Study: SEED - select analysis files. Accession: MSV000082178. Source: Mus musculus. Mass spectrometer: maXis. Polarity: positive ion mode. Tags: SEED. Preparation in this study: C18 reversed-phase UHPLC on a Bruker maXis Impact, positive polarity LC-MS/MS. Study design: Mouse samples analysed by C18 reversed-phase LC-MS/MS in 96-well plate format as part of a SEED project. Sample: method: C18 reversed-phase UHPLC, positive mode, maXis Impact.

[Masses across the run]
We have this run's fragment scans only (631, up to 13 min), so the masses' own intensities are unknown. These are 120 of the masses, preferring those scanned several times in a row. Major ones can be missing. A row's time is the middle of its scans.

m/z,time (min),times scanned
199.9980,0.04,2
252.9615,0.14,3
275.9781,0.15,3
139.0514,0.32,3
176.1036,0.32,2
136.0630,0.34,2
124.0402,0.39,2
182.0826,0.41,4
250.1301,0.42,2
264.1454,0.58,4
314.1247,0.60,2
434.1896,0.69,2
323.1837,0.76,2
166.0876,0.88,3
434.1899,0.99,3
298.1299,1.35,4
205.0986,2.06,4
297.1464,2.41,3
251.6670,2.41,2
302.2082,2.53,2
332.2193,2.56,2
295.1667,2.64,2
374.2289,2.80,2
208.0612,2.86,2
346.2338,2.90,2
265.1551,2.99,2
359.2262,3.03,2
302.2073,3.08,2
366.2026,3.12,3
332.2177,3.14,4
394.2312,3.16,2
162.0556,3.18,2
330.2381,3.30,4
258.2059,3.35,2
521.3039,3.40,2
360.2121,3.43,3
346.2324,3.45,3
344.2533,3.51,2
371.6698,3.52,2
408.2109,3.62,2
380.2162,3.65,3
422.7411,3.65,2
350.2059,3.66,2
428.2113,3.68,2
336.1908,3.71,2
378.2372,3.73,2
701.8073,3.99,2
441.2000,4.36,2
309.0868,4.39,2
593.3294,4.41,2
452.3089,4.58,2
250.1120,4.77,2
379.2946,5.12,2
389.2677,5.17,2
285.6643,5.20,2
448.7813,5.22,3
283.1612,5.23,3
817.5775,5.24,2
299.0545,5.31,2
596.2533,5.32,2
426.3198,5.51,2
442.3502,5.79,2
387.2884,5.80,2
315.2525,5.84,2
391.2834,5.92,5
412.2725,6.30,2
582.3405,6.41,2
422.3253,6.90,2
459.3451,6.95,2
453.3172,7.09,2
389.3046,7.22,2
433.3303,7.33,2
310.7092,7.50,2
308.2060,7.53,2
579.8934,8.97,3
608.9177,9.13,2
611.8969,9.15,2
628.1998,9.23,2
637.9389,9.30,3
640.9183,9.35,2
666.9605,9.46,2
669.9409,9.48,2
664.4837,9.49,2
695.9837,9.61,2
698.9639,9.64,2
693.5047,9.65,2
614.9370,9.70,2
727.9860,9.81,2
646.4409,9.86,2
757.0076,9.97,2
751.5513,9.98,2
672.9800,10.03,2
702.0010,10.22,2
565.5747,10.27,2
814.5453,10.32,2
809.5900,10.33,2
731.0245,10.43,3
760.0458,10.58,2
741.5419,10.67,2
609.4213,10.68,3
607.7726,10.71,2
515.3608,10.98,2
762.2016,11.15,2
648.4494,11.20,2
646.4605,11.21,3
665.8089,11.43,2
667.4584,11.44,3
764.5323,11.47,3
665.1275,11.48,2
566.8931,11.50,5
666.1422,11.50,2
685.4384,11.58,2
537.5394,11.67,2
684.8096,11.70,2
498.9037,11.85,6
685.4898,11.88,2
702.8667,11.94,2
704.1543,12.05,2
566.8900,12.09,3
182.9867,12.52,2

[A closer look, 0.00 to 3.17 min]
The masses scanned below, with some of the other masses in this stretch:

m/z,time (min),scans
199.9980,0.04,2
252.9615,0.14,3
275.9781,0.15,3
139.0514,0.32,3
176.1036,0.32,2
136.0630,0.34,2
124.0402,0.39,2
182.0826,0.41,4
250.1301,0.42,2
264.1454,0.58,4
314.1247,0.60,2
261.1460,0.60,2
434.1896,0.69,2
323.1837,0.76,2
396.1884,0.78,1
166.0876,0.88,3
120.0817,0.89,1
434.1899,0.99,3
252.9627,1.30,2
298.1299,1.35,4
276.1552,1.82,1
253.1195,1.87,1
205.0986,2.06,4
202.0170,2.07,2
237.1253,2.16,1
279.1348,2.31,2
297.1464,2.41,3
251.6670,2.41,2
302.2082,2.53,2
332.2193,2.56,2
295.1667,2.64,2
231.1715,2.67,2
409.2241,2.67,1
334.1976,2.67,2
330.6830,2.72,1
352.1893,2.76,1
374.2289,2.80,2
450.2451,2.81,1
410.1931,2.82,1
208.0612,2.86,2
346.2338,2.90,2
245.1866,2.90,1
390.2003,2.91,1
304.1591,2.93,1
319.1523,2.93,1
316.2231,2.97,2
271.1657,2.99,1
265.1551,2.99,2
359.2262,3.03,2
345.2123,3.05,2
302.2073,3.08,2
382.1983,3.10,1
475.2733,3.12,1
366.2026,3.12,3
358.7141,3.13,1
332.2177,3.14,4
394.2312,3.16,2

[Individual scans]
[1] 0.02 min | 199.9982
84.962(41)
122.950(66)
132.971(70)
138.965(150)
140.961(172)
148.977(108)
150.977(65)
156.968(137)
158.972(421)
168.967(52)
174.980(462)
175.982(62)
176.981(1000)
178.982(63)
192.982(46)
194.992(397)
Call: Reads as inorganic or metal-containing ion.

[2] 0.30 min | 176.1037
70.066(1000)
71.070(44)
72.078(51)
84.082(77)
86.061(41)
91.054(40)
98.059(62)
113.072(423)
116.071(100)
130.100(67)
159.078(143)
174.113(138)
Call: [M+H]+ of C6H13N3O3: Citrulline, NC(=O)NCCCC(N)C(=O)O. Class: Carboxylic acids and derivatives.
Ranked candidates for C6H13N3O3 [M+H]+: 92% Citrulline, NC(=O)NCCCC(N)C(=O)O; 8% none of these
Peak formulas, by exact mass: 70.066 C4H8N+; 84.082 C5H10N+ (loss of CH4N2O3); 86.061 C4H8NO+ (loss of C2H6N2O2); 98.059 C5H8NO+ (loss of CH6N2O2); 113.072 C5H9N2O+ (loss of CH5NO2); 116.071 C5H10NO2+ (loss of CH4N2O)

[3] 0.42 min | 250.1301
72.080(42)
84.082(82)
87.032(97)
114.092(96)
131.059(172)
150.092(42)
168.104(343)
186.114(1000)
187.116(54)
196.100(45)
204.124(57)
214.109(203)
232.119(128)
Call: C10H20NO6+; most likely C10H19NO6 as [M+H]+. No structure assigned. Class: Carboxylic acids and derivatives.
Ranked candidates for C10H19NO6 [M+H]+: 10% CC(C)C(NCC(=O)C(O)C(O)CO)C(=O)O; 6% CC(C)C(NCC1(O)OCC(O)C1O)C(=O)O (in silico); 3% CC(C)C(NC(C=O)C(O)C(O)CO)C(=O)O (in silico); 81% none of these
Peak formulas, by exact mass: 72.080 C4H10N+; 84.082 C5H10N+; 114.092 C6H12NO+; 150.092 C9H12NO+; 168.104 C9H14NO2+; 186.114 C9H16NO3+ (loss of CH2O2 + H2O); 204.124 C9H18NO4+ (loss of CH2O2); 214.109 C10H16NO4+ (loss of 2 H2O); 232.119 C10H18NO5+ (loss of H2O)

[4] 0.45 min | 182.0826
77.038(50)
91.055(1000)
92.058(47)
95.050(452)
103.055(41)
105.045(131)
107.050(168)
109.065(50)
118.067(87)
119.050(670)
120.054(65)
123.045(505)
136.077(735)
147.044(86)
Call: Putatively Tyrosine (C9H11NO3, [M+H]+): NC(Cc1ccc(O)cc1)C(=O)O. Belongs to Organic acids and derivatives > Carboxylic acids and derivatives.
Peak formulas, by exact mass: 77.038 C6H5+ phenyl; 91.055 C7H7+ benzyl/tropylium; 95.050 C6H7O+ (loss of C3H5NO2); 103.055 C8H7+ (loss of CH5NO3); 107.050 C7H7O+ hydroxybenzyl; 109.065 C7H9O+ (loss of C2H3NO2); 118.067 C8H8N+ (loss of CH2O2 + H2O); 119.050 C8H7O+ (loss of CH5NO2); 123.045 C7H7O2+ (loss of C2H5NO); 136.077 C8H10NO+ tyrosine immonium; 147.044 C9H7O2+ (loss of H2O + NH3)

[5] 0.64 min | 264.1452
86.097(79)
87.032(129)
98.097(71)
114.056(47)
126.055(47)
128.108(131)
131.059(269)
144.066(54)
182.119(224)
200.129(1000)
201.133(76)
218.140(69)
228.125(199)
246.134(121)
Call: Level 3: related to the [M+H]+ ion of a known compound, CC(C)(C)C(N)C(=O)OCC(=O)C(O)C(O)C(O)CO, with -CH2O (-30.0106 Da). Formula C11H21NO6, [M+H]+. The link is tentative.
Peak formulas, by exact mass: 86.097 C5H12N+; 98.097 C6H12N+; 126.055 C6H8NO2+; 128.108 C7H14NO+; 182.119 C10H16NO2+; 200.129 C10H18NO3+ (loss of CH2O2 + H2O); 218.140 C10H20NO4+ (loss of CH2O2); 228.125 C11H18NO4+ (loss of 2 H2O); 246.134 C11H20NO5+ (loss of H2O)

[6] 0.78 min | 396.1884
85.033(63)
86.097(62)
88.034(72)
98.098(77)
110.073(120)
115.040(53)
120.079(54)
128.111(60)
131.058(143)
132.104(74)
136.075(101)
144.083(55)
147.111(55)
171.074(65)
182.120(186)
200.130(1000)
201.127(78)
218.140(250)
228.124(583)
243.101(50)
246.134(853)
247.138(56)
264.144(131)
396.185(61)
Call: C16H30NO10+; most likely C16H29NO10 as [M+H]+. No structure assigned.
Peak formulas, by exact mass: 86.097 C5H12N+; 115.040 C5H7O3+; 136.075 C8H10NO+; 144.083 C10H10N+; 182.120 C10H16NO2+; 200.130 C10H18NO3+; 201.127 C14H17O+; 218.140 C10H20NO4+; 228.124 C11H18NO4+; 246.134 C11H20NO5+; 264.144 C11H22NO6+; 396.185 C16H30NO10+ precursor

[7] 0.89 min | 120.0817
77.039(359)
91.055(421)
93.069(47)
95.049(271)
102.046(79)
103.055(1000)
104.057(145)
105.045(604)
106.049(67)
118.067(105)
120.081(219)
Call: Ion formula C8H10N+; adduct and structure open.
Peak formulas, by exact mass: 77.039 C6H5+ (loss of C2H5N); 91.055 C7H7+ (loss of CH3N); 93.069 C7H9+ (loss of HCN); 103.055 C8H7+ (loss of NH3); 120.081 C8H10N+ precursor

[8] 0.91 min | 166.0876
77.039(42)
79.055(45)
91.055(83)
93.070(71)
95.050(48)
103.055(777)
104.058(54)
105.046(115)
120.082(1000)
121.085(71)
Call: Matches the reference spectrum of Phenylalanine. Formula C9H11NO2, ion [M+H]+, structure NC(Cc1ccccc1)C(=O)O. (Organic acids and derivatives > Carboxylic acids and derivatives).
Peak formulas, by exact mass: 79.055 C6H7+ (loss of C3H5NO2); 91.055 C7H7+ benzyl/tropylium; 93.070 C7H9+ (loss of C2H3NO2); 95.050 C6H7O+ (loss of C3H5NO); 103.055 C8H7+ (loss of CH5NO2); 120.082 C8H10N+ phenylalanine immonium

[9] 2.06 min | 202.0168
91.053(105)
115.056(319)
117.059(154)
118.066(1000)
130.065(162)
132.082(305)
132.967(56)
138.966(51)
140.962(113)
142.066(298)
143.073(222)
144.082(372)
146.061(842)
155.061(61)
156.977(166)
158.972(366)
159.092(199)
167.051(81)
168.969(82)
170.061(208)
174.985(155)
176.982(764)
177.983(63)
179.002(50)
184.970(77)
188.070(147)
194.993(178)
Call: No confident match or formula.

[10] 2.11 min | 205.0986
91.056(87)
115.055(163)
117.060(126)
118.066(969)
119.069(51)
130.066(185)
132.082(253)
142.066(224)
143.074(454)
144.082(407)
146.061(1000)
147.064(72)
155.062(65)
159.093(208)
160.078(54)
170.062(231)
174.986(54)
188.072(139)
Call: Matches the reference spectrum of Tryptophan. Formula C11H12N2O2, ion [M+H]+, structure NC(Cc1c[nH]c2ccccc12)C(=O)O.
Peak formulas, by exact mass: 91.056 C7H7+; 115.055 C9H7+ (loss of C2H6N2O2); 118.066 C8H8N+ (loss of C3H5NO2); 130.066 C9H8N+ indolylmethyl (quinolinium); 132.082 C9H10N+ (loss of C2H3NO2); 142.066 C10H8N+ (loss of CH5NO2); 144.082 C10H10N+ (loss of CH3NO2); 146.061 C9H8NO+ (loss of C2H5NO); 159.093 C10H11N2+ tryptophan immonium; 170.062 C11H8NO+ (loss of H2O + NH3); 188.072 C11H10NO2+ (loss of NH3)

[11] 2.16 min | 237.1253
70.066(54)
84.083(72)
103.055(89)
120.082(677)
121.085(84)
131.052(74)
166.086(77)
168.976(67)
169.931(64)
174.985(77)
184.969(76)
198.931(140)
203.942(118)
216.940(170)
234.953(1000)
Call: By mass alone: 103.055 C8H7+, 70.066 C4H8N+.

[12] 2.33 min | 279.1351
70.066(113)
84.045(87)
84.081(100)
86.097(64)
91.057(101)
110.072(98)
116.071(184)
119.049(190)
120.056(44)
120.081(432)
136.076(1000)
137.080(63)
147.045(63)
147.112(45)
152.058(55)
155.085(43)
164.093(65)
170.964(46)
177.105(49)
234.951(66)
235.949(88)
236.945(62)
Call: Tentative: tyrosyl-proline (C14H18N2O4, [M+H]+), NC(Cc1ccc(O)cc1)C(=O)N1CCCC1C(=O)O, or a close isomer. Belongs to Organic acids and derivatives > Carboxylic acids and derivatives.
Peak formulas, by exact mass: 70.066 C4H8N+; 84.045 C4H6NO+; 84.081 C5H10N+; 86.097 C5H12N+; 116.071 C5H10NO2+; 119.049 C8H7O+; 120.081 C8H10N+; 136.076 C8H10NO+; 147.045 C9H7O2+

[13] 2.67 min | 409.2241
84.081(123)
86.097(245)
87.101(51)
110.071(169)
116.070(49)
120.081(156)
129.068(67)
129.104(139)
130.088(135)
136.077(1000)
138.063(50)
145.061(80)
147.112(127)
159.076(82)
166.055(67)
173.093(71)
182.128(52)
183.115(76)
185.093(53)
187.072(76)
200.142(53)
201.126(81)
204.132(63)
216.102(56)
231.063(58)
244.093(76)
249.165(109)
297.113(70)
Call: By mass alone: 147.112 C6H15N2O2+, 129.104 C6H13N2O+, 120.081 C8H10N+, 86.097 C5H12N+, 84.081 C5H10N+. Commonly read as 120.081 (phenylalanine immonium), 86.097 (leucine or isoleucine immonium), though other structures fit.

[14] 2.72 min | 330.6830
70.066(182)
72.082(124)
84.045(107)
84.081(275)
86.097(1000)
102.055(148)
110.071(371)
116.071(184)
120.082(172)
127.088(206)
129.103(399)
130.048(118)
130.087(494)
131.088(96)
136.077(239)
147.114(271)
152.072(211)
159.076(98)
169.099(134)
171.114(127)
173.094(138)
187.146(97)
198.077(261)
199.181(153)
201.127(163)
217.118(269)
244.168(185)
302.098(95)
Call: By mass alone: 127.088 C6H11N2O+, 120.082 C8H10N+, 116.071 C5H10NO2+, 102.055 C4H8NO2+, 86.097 C5H12N+, 84.081 C5H10N+, 84.045 C4H6NO+, 72.082 C4H10N+, 70.066 C4H8N+. Commonly read as 120.082 (phenylalanine immonium), 86.097 (leucine or isoleucine immonium), 84.081 (lysine or pipecolate immonium), though other structures fit.

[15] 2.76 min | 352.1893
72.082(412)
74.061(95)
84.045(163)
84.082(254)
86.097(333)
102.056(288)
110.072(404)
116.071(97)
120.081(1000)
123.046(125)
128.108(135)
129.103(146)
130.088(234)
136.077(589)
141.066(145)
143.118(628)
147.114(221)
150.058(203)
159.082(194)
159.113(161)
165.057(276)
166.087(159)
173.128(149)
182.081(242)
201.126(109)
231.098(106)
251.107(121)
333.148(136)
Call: Best ion formula, uncertain: C17H26N3O5+.
Ranked candidates for C17H25N3O5 [M+H]+: 15% Gly-Leu-Tyr, CC(C)CC(NC(=O)CN)C(=O)NC(Cc1ccc(O)cc1)C(=O)O; 4% Val-Ala-Tyr, CC(NC(=O)C(N)C(C)C)C(=O)NC(Cc1ccc(O)cc1)C(=O)O; 81% none of these
Peak formulas, by exact mass: 72.082 C4H10N+; 74.061 C3H8NO+; 84.045 C4H6NO+; 84.082 C5H10N+; 86.097 C5H12N+; 102.056 C4H8NO2+; 110.072 C5H8N3+; 116.071 C5H10NO2+; 120.081 C8H10N+; 123.046 C7H7O2+; 128.108 C7H14NO+; 129.103 C6H13N2O+; 130.088 C6H12NO2+; 136.077 C8H10NO+; 141.066 C6H9N2O2+; 143.118 C7H15N2O+; 147.114 C6H15N2O2+; 159.082 C11H11O+; 159.113 C7H15N2O2+; 165.057 C9H9O3+; 166.087 C9H12NO2+; 173.128 C8H17N2O2+; 182.081 C9H12NO3+; 231.098 C9H15N2O5+

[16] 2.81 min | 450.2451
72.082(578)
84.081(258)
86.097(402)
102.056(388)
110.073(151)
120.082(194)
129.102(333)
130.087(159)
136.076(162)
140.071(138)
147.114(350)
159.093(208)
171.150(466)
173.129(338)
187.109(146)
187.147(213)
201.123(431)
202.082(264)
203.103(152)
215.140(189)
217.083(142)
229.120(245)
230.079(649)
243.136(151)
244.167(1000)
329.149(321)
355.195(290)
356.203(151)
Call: By mass alone: 120.082 C8H10N+, 102.056 C4H8NO2+, 86.097 C5H12N+, 84.081 C5H10N+, 72.082 C4H10N+. Commonly read as 120.082 (phenylalanine immonium), 84.081 (lysine or pipecolate immonium), though other structures fit.

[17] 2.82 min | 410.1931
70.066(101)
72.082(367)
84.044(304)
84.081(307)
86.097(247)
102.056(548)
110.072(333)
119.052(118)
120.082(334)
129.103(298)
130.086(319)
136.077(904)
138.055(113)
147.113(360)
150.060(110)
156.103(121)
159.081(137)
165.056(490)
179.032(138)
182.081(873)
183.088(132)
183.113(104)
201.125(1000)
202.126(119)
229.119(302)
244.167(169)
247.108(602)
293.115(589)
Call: [M+H]+ of C19H27N3O7; a weak lead is Glu-Val-Tyr, CC(C)C(NC(=O)C(N)CCC(=O)O)C(=O)NC(Cc1ccc(O)cc1)C(=O)O or something close to it.
Ranked candidates for C19H27N3O7 [M+H]+: 8% Glu-Val-Tyr, CC(C)C(NC(=O)C(N)CCC(=O)O)C(=O)NC(Cc1ccc(O)cc1)C(=O)O; 5% Val-Glu-Tyr, CC(C)C(N)C(=O)NC(CCC(=O)O)C(=O)NC(Cc1ccc(O)cc1)C(=O)O; 87% none of these
Peak formulas, by exact mass: 70.066 C4H8N+; 72.082 C4H10N+; 84.044 C4H6NO+; 84.081 C5H10N+; 86.097 C5H12N+; 102.056 C4H8NO2+; 110.072 C5H8N3+; 120.082 C8H10N+; 129.103 C6H13N2O+; 130.086 C6H12NO2+; 136.077 C8H10NO+; 138.055 C7H8NO2+; 147.113 C6H15N2O2+; 156.103 C8H14NO2+; 159.081 C11H11O+; 165.056 C9H9O3+; 179.032 C4H7N2O6+; 182.081 C9H12NO3+; 183.088 C6H15O6+; 183.113 C9H15N2O2+; 201.125 C9H17N2O3+; 229.119 C10H17N2O4+; 244.167 C11H22N3O3+; 247.108 C13H15N2O3+; 293.115 C14H17N2O5+

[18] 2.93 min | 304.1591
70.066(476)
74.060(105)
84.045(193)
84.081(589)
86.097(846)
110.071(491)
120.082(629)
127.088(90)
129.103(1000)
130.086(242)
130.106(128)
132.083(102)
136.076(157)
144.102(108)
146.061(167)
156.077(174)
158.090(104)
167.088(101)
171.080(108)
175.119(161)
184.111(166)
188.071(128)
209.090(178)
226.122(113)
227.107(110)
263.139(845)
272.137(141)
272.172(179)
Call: Mass differences fit C5H7NO3 to 175.119. By mass alone: 86.097 C5H12N+, 84.081 C5H10N+, 84.045 C4H6NO+, 74.060 C3H8NO+, 70.066 C4H8N+. Commonly read as 86.097 (leucine or isoleucine immonium), 84.081 (lysine or pipecolate immonium), 84.045 (glutamate or glutamine fragment), though other structures fit.

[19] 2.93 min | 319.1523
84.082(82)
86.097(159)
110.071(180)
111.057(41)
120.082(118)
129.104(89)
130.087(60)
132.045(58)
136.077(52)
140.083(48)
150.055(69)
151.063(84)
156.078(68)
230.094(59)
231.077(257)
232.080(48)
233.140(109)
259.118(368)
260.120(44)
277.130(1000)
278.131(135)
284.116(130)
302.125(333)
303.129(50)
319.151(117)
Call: Best ion formula, uncertain: C14H19N6O3+. A better scan would help confirm this.
Peak formulas, by exact mass: 84.082 C5H10N+; 86.097 C5H12N+; 110.071 C5H8N3+; 111.057 C5H7N2O+; 120.082 C8H10N+; 129.104 C6H13N2O+; 130.087 C6H12NO2+; 132.045 C8H6NO+; 136.077 C8H10NO+; 140.083 C6H10N3O+; 150.055 C8H8NO2+; 156.078 C6H10N3O2+; 230.094 C12H12N3O2+ (loss of C2H7N3O); 231.077 C12H11N2O3+ (loss of C2H8N4); 233.140 C12H17N4O+ (loss of C2H2N2O2); 259.118 C13H15N4O2+ (loss of CH4N2O); 277.130 C13H17N4O3+ (loss of CH2N2); 284.116 C14H14N5O2+ (loss of H2O + NH3); 302.125 C14H16N5O3+ (loss of NH3); 319.151 C14H19N6O3+ precursor

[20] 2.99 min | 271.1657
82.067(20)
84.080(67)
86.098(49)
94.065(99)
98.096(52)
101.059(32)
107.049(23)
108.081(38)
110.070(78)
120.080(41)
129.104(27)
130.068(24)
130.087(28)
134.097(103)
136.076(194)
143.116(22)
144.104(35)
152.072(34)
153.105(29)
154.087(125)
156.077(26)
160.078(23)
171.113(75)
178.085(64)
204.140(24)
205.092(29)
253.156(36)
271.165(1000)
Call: C13H23N2O4+; most likely C13H22N2O4 as [M+H]+. No structure assigned. A better scan would help confirm this.
Peak formulas, by exact mass: 84.080 C5H10N+; 94.065 C6H8N+; 98.096 C6H12N+; 101.059 C5H9O2+; 107.049 C7H7O+; 108.081 C7H10N+; 120.080 C8H10N+; 129.104 C6H13N2O+; 130.087 C6H12NO2+; 134.097 C9H12N+; 136.076 C8H10NO+; 152.072 C8H10NO2+; 154.087 C8H12NO2+; 171.113 C8H15N2O2+; 253.156 C13H21N2O3+ (loss of H2O); 271.165 C13H23N2O4+ precursor

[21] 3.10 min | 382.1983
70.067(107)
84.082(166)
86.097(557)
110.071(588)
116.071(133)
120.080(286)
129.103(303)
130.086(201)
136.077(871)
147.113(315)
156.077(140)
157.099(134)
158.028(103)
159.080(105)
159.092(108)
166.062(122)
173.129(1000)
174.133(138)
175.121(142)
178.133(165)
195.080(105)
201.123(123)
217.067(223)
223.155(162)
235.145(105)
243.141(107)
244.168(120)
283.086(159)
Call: [M+H]+ of C18H27N3O6; a weak lead is Leu-Tyr-Ser, CC(C)CC(N)C(=O)NC(Cc1ccc(O)cc1)C(=O)NC(CO)C(=O)O or something close to it.
Peak formulas, by exact mass: 84.082 C5H10N+; 86.097 C5H12N+; 110.071 C5H8N3+; 116.071 C5H10NO2+; 120.080 C8H10N+; 129.103 C6H13N2O+; 130.086 C6H12NO2+; 136.077 C8H10NO+; 147.113 C6H15N2O2+; 156.077 C6H10N3O2+; 157.099 C7H13N2O2+; 159.092 C10H11N2+; 166.062 C7H8N3O2+; 173.129 C8H17N2O2+; 178.133 C10H16N3+; 195.080 C14H11O+; 201.123 C9H17N2O3+; 223.155 C10H23O5+; 235.145 C13H19N2O2+; 243.141 C16H19O2+

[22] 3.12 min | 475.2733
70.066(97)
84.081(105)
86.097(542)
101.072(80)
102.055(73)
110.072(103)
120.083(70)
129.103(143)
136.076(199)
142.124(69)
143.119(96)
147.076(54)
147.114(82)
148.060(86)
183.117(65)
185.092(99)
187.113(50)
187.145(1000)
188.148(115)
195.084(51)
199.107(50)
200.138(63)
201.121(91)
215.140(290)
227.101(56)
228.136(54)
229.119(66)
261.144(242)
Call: C21H39N4O8+; most likely C21H38N4O8 as [M+H]+. No structure assigned.
Peak formulas, by exact mass: 70.066 C4H8N+; 84.081 C5H10N+; 86.097 C5H12N+; 101.072 C4H9N2O+; 102.055 C4H8NO2+; 110.072 C5H8N3+; 129.103 C6H13N2O+; 136.076 C8H10NO+; 142.124 C8H16NO+; 143.119 C7H15N2O+; 147.076 C5H11N2O3+; 147.114 C6H15N2O2+; 148.060 C5H10NO4+; 183.117 C14H15+; 185.092 C8H13N2O3+; 187.113 C13H15O+; 187.145 C9H19N2O2+; 199.107 C9H15N2O3+; 200.138 C9H18N3O2+; 215.140 C10H19N2O3+; 229.119 C10H17N2O4+; 261.144 C11H21N2O5+

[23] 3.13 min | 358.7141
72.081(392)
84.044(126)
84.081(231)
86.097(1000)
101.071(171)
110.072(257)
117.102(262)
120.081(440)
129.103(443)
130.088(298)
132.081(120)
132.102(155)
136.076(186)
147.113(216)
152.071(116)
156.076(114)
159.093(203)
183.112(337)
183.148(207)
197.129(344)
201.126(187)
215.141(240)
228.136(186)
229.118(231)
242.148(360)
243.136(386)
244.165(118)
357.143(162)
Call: By mass alone: 120.081 C8H10N+, 117.102 C5H13N2O+, 101.071 C4H9N2O+, 86.097 C5H12N+, 84.081 C5H10N+, 72.081 C4H10N+. Commonly read as 120.081 (phenylalanine immonium), 86.097 (leucine or isoleucine immonium), 84.081 (lysine or pipecolate immonium), though other structures fit.

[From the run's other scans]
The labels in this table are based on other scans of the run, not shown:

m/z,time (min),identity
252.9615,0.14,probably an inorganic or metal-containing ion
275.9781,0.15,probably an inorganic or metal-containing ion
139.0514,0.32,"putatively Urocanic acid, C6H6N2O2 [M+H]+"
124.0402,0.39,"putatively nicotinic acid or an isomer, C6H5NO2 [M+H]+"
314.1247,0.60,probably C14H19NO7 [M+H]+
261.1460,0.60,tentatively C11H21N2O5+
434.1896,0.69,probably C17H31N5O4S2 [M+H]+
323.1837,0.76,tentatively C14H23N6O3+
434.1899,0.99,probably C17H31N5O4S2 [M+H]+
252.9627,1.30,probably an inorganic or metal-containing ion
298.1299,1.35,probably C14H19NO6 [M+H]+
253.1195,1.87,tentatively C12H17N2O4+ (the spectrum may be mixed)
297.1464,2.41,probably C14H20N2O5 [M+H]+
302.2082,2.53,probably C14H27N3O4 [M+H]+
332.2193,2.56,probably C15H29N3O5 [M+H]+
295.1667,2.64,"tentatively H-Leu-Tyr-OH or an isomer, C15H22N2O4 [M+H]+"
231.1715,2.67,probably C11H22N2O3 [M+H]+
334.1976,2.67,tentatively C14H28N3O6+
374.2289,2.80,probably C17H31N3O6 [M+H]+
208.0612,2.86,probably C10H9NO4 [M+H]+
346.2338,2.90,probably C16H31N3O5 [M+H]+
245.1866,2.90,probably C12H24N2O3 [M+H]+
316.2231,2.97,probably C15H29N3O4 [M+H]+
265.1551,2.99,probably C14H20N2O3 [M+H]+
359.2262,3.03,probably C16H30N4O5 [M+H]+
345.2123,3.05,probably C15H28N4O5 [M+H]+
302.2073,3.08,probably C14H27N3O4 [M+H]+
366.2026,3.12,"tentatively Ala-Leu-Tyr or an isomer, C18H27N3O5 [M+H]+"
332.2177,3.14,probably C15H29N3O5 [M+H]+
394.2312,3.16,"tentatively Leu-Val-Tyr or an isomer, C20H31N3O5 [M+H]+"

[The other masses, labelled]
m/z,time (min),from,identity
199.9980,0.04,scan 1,probably an inorganic or metal-containing ion
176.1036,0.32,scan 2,"Citrulline, C6H13N3O3 [M+H]+"
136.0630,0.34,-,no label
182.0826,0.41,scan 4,"putatively Tyrosine, C9H11NO3 [M+H]+"
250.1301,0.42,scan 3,probably C10H19NO6 [M+H]+
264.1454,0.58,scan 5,probably C11H21NO6 [M+H]+
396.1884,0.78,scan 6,probably C16H29NO10 [M+H]+
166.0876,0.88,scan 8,"putatively Phenylalanine, C9H11NO2 [M+H]+"
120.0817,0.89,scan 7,C8H10N+
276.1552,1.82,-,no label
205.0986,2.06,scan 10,"putatively Tryptophan, C11H12N2O2 [M+H]+"
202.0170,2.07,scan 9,no label
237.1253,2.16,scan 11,no label
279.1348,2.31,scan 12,"tentatively tyrosyl-proline or an isomer, C14H18N2O4 [M+H]+"
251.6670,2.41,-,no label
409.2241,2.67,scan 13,no label
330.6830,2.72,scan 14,no label
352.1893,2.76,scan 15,tentatively C17H26N3O5+
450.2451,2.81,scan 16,no label
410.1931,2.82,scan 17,"tentatively Glu-Val-Tyr or an isomer, C19H27N3O7 [M+H]+"
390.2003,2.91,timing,probably [M+2Na-H]+ of the molecule that gives 346.2338 (C16H31N3O5)
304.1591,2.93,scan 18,no label
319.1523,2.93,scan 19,tentatively C14H19N6O3+
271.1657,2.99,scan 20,probably C13H22N2O4 [M+H]+
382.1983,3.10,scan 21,"tentatively Leu-Tyr-Ser or an isomer, C18H27N3O6 [M+H]+"
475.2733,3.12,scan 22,probably C21H38N4O8 [M+H]+
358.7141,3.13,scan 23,no label

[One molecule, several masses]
- At 2.90 min, 2 masses probably come from one molecule, C16H31N3O5: 346.2338 [M+H]+ and 390.2003 [M+2Na-H]+.